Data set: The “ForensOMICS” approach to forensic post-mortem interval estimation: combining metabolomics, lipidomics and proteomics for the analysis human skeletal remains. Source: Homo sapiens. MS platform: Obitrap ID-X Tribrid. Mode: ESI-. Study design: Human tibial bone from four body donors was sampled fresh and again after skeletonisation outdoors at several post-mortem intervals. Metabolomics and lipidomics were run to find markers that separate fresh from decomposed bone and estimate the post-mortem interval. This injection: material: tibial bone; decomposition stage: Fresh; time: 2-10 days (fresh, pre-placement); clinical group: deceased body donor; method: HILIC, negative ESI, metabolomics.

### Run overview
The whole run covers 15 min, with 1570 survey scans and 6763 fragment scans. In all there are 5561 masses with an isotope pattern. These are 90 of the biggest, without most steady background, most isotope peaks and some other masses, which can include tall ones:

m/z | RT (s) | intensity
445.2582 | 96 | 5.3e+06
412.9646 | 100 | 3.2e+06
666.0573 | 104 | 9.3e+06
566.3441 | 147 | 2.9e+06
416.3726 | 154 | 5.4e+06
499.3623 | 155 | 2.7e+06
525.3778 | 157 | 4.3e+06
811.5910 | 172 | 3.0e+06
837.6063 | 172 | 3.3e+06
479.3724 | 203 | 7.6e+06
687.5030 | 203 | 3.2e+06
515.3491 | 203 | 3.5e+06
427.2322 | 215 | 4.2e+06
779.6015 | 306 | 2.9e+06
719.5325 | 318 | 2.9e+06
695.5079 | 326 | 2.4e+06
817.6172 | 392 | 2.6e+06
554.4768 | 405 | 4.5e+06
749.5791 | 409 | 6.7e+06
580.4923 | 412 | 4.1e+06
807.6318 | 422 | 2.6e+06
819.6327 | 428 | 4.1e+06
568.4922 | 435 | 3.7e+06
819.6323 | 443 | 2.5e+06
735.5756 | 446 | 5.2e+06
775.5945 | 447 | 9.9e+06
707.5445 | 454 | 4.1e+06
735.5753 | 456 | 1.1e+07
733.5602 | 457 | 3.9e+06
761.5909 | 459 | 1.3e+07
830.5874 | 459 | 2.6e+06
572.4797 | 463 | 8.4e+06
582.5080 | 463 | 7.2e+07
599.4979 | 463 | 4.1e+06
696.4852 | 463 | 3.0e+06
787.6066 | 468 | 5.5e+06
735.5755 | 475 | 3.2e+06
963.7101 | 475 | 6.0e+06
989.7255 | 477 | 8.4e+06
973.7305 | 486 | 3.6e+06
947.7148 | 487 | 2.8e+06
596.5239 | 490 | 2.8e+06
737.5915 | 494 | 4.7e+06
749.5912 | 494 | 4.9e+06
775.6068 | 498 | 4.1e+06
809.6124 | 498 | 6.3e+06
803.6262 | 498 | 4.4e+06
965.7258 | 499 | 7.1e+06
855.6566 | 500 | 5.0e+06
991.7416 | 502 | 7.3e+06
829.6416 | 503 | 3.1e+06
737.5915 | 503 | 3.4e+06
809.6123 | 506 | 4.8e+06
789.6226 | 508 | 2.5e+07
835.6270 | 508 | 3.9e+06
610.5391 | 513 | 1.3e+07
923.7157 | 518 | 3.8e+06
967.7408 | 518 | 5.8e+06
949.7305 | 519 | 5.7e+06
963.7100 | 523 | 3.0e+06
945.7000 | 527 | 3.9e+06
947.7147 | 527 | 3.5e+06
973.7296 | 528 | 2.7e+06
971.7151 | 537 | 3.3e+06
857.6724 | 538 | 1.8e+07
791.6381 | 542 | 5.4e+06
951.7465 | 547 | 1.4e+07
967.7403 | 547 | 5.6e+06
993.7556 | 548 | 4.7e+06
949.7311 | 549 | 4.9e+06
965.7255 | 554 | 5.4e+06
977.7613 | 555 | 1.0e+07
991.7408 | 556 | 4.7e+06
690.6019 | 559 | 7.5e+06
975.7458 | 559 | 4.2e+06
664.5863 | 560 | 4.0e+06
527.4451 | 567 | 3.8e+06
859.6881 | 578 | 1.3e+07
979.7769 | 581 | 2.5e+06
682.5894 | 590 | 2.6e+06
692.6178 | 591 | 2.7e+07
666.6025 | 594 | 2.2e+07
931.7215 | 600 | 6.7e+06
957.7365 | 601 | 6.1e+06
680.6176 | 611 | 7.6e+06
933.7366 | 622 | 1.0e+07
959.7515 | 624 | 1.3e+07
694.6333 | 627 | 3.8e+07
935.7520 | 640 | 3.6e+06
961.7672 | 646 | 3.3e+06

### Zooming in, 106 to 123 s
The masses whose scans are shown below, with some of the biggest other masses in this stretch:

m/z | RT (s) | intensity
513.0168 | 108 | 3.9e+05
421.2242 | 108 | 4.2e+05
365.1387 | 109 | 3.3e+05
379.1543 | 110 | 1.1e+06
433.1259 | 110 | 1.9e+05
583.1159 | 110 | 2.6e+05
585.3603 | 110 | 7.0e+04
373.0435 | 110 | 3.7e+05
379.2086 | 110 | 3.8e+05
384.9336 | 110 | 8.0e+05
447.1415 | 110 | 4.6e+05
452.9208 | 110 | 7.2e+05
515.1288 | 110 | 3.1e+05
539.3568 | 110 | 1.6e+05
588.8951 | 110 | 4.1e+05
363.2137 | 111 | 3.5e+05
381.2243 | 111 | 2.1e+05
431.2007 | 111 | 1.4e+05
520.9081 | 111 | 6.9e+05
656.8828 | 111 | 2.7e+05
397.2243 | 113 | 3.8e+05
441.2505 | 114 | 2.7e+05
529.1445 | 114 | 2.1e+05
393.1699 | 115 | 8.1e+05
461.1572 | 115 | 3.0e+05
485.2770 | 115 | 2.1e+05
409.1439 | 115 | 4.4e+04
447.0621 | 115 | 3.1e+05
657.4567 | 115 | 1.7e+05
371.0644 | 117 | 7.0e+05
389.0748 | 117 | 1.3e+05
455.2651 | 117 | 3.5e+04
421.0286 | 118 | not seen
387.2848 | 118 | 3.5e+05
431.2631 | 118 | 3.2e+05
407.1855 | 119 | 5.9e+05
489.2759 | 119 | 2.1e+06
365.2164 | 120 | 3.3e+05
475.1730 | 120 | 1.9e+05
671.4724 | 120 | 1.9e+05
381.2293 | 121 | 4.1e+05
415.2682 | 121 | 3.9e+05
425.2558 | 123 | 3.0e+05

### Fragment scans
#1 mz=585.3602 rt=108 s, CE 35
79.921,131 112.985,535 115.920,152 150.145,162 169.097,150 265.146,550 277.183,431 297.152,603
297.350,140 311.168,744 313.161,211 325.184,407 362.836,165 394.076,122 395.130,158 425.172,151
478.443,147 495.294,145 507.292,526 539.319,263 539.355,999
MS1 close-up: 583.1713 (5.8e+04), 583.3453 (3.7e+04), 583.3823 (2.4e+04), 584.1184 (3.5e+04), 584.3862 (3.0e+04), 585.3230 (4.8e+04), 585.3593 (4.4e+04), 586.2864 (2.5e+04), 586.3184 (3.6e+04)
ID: Precursor loses CH2O2 to 539.355. Ion formula probably C31H53O10-. This ion alone may not settle the call. Estimated probability 0.79. The spectrum may be mixed.

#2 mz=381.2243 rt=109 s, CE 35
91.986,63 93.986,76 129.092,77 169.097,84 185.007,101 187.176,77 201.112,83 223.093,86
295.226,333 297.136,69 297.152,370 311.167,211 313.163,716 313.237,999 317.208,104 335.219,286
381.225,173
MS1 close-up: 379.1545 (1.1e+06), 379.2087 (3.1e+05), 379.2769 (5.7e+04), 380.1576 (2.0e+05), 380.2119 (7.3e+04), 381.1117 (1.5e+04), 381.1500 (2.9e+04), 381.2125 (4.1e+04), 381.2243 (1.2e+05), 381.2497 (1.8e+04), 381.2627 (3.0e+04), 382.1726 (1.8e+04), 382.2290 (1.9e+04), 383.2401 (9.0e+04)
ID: Precursor loses C5H8 to 313.163. The spectrum may be mixed.

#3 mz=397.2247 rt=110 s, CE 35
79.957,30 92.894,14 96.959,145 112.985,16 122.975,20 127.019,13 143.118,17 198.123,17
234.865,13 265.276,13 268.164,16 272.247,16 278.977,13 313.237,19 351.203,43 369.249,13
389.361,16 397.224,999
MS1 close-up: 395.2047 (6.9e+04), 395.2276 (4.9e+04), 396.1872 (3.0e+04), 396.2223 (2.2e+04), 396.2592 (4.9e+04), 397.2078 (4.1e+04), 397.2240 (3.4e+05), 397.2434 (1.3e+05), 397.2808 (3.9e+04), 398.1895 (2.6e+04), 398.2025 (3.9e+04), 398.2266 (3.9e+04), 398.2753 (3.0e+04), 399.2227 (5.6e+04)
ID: Tentatively 2-[2-(2-dodecoxyethoxy)ethoxy]ethyl hydrogen sulfate, CCCCCCCCCCCCOCCOCCOCCOS(=O)(=O)O or a related isomer (C18H38O7S, [M-H]-). Estimated probability 0.56. Class: Organic sulfuric acids and derivatives. This scan alone may not settle the call.

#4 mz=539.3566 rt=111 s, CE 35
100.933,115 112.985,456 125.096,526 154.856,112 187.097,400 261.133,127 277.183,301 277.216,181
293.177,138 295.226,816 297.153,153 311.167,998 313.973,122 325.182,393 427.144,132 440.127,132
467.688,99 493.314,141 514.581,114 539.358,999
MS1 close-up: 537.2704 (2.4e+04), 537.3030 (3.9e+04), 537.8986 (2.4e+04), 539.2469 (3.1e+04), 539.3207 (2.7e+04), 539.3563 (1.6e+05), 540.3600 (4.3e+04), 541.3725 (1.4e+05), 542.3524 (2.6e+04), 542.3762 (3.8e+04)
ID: Precursor loses C2H6O to 493.314. Peaks explained: 311.167 C13H27O8-, 295.226 C18H31O3-. Ion C30H51O8-, likely [M-H]- of C30H52O8; structure open. Estimated probability 0.84.

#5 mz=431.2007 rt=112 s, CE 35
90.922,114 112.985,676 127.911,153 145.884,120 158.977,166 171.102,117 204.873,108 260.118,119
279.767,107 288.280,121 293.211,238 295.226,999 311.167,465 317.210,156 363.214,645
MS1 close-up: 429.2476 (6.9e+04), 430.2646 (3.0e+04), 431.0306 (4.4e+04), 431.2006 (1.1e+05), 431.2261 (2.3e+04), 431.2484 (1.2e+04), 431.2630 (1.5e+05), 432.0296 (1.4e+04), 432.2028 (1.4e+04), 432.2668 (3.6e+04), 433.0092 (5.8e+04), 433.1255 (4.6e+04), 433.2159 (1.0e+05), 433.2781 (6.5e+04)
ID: Probably not a sample metabolite as such: magnesium adduct ion, MgC15H36N2O8Cl-. Estimated probability 0.53. The spectrum may be mixed.

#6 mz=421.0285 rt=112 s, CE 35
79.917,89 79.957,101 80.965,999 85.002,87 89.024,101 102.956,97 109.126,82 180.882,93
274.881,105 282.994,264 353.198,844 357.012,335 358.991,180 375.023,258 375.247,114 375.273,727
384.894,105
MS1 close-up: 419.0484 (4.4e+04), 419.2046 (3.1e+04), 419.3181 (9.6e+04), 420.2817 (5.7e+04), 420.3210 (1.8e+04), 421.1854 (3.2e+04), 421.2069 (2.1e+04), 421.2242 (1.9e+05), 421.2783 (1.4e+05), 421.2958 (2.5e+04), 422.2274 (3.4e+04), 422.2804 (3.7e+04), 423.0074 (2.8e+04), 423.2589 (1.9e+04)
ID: Precursor loses CH2O2 to 375.023, CH2O2 + H2O to 357.012.

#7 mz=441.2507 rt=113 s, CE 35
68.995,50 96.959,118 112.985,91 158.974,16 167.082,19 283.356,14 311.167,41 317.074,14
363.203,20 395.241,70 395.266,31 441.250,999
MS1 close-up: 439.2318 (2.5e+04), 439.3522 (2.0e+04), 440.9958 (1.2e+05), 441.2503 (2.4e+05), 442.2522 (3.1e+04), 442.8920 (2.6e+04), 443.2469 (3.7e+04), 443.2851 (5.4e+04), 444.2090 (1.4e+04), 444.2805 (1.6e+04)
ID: Precursor loses CH2O2 to 395.241, C6H6 to 363.203.

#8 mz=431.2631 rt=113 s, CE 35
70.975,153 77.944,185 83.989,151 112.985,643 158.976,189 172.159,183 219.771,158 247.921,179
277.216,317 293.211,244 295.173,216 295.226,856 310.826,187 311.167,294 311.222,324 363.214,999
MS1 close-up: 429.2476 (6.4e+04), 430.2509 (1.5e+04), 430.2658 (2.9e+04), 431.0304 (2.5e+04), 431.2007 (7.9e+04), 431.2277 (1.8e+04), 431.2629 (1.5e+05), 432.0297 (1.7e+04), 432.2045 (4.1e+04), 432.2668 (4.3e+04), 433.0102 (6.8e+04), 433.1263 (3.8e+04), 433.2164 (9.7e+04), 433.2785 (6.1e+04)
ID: Ion formula probably C22H39O8-. This ion alone may not settle the call. Estimated probability 0.64.

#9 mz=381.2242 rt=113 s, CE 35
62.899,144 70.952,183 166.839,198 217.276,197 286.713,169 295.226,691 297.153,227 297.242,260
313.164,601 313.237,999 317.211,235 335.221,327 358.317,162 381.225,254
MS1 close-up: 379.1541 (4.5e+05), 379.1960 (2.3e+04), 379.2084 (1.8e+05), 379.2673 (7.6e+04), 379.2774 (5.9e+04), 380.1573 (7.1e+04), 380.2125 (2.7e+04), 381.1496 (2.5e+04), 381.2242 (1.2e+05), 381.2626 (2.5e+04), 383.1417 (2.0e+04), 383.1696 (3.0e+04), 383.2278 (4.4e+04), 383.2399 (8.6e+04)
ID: Formula candidates: C21H33O6- 0.33.

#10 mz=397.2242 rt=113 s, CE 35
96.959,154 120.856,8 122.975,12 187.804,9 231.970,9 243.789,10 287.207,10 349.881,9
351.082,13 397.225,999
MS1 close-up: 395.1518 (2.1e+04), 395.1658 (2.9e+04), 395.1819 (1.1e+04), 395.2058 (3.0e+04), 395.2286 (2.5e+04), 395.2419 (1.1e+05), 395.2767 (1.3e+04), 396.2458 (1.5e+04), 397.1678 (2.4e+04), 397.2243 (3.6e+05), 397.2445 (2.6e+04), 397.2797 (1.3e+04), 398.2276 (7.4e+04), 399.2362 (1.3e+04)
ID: Tentatively 2-[2-(2-dodecoxyethoxy)ethoxy]ethyl hydrogen sulfate, CCCCCCCCCCCCOCCOCCOCCOS(=O)(=O)O or a related isomer (C18H38O7S, [M-H]-). Estimated probability 0.56. Class: Organic sulfuric acids and derivatives. This scan alone may not settle the call.

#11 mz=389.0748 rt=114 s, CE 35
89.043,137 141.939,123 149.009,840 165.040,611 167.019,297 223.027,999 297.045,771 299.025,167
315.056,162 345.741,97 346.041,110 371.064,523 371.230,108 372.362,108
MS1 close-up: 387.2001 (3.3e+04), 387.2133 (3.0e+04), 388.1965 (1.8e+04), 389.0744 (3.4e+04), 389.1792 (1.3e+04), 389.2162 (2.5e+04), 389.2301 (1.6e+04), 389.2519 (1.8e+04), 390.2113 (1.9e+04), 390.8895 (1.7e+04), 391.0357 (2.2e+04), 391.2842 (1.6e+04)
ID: Precursor loses H2O to 371.064. Formula candidates: C17H17N4O3S2- 0.34; C16H13N4O8- 0.16. The spectrum may be mixed.

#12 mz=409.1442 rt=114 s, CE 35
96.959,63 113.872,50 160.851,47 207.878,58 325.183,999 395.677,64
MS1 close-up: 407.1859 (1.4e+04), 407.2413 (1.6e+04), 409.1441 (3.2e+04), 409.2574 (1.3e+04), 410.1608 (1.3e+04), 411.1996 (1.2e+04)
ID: Formula candidates: C24H25O4S- 0.10.

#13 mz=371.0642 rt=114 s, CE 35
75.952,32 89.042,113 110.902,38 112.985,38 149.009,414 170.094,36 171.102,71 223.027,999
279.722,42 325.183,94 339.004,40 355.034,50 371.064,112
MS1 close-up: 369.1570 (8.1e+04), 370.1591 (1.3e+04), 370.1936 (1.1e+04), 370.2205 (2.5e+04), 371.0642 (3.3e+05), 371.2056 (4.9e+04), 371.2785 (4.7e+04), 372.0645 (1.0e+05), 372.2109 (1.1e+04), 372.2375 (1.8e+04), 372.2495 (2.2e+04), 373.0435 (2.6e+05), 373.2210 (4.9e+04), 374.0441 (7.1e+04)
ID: Formula candidates: C17H15N4O2S2- 0.24; C12H19O11S- 0.10.

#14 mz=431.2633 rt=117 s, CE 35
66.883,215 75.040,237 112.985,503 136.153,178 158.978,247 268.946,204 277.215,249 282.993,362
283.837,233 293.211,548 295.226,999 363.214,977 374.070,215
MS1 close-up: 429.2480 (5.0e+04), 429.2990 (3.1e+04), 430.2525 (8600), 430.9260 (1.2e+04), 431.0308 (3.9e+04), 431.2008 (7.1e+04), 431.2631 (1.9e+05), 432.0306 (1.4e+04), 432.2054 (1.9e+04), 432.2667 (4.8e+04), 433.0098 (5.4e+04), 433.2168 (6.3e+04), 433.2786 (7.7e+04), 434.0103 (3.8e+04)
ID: Ion formula probably C22H39O8-. This ion alone may not settle the call. Estimated probability 0.54.

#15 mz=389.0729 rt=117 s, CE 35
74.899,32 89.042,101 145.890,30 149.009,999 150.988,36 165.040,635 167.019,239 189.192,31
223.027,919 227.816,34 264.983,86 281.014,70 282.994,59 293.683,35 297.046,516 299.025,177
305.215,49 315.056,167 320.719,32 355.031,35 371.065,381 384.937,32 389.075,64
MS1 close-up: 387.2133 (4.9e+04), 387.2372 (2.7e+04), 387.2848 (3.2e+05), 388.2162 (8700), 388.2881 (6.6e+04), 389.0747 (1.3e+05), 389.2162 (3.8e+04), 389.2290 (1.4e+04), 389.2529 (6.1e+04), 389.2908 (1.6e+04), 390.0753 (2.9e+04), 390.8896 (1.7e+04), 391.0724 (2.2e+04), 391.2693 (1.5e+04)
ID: Formula candidates: C16H13N4O8- 0.60; C14H18N2O9P- 0.33. If right, neutral C16H14N4O8, [M-H]-. Under C16H13N4O8-: assigned ions: 371.065 C16H11N4O7-, 299.025 C9H7N4O8-, 297.046 C10H9N4O7-.

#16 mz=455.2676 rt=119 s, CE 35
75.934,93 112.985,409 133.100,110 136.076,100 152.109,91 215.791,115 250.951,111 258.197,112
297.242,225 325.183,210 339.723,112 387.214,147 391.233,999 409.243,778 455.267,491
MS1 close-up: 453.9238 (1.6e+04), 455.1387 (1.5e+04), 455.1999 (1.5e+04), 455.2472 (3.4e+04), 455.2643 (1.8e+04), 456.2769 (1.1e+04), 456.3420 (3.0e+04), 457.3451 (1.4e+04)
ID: Ion formula probably C28H40O3P-. This ion alone may not settle the call. Some main peaks are unassigned, so the spectrum may be mixed. The spectrum may be mixed.

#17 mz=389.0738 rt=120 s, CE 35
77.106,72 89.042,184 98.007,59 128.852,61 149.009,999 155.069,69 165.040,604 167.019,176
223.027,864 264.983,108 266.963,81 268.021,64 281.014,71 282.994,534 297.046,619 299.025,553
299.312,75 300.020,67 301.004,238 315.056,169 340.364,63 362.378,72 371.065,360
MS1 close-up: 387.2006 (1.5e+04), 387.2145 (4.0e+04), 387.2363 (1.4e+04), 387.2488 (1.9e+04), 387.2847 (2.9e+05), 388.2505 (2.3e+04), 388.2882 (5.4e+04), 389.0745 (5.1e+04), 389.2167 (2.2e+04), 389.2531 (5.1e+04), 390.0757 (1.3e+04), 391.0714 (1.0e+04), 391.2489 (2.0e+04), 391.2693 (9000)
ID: Precursor loses H2O to 371.065. Formula candidates: C14H18N2O9P- 0.69. If right, neutral C14H19N2O9P, [M-H]-. The spectrum may be mixed.

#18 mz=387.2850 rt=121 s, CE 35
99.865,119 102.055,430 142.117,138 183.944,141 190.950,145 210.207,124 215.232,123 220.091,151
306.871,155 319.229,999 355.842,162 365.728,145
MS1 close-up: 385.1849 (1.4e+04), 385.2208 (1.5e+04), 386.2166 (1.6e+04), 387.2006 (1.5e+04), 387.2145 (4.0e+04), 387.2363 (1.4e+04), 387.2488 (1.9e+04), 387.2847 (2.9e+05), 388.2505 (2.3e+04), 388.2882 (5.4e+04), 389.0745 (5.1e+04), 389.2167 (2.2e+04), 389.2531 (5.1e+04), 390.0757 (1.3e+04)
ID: Formula candidates: C20H39N2O5- 0.10.

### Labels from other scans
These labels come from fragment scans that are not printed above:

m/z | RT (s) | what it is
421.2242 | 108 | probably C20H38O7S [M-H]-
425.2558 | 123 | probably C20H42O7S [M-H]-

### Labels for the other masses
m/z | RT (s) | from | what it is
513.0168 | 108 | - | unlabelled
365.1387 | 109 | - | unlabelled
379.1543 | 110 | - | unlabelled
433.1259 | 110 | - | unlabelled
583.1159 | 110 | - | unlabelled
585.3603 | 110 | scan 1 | tentatively C31H53O10- (the spectrum may be mixed)
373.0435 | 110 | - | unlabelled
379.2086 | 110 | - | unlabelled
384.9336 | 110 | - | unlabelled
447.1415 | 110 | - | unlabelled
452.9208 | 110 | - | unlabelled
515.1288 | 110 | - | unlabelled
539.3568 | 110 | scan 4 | probably C30H52O8 [M-H]-
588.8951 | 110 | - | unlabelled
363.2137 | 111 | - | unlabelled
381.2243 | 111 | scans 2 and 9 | unlabelled
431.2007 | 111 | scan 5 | probably a magnesium adduct ion
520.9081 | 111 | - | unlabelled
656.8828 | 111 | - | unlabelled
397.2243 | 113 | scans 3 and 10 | tentatively 2-[2-(2-dodecoxyethoxy)ethoxy]ethyl hydrogen sulfate or an isomer, C18H38O7S [M-H]-, usually a lab contaminant
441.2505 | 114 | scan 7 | unlabelled
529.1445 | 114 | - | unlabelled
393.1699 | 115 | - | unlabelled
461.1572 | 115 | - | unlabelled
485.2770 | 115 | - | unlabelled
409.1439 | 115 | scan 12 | unlabelled
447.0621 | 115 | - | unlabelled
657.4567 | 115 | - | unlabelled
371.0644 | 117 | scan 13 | unlabelled
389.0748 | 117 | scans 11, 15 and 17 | unlabelled
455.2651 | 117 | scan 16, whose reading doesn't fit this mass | unlabelled
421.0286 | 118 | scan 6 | unlabelled
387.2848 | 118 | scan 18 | unlabelled
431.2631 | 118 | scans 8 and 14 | tentatively C22H39O8-
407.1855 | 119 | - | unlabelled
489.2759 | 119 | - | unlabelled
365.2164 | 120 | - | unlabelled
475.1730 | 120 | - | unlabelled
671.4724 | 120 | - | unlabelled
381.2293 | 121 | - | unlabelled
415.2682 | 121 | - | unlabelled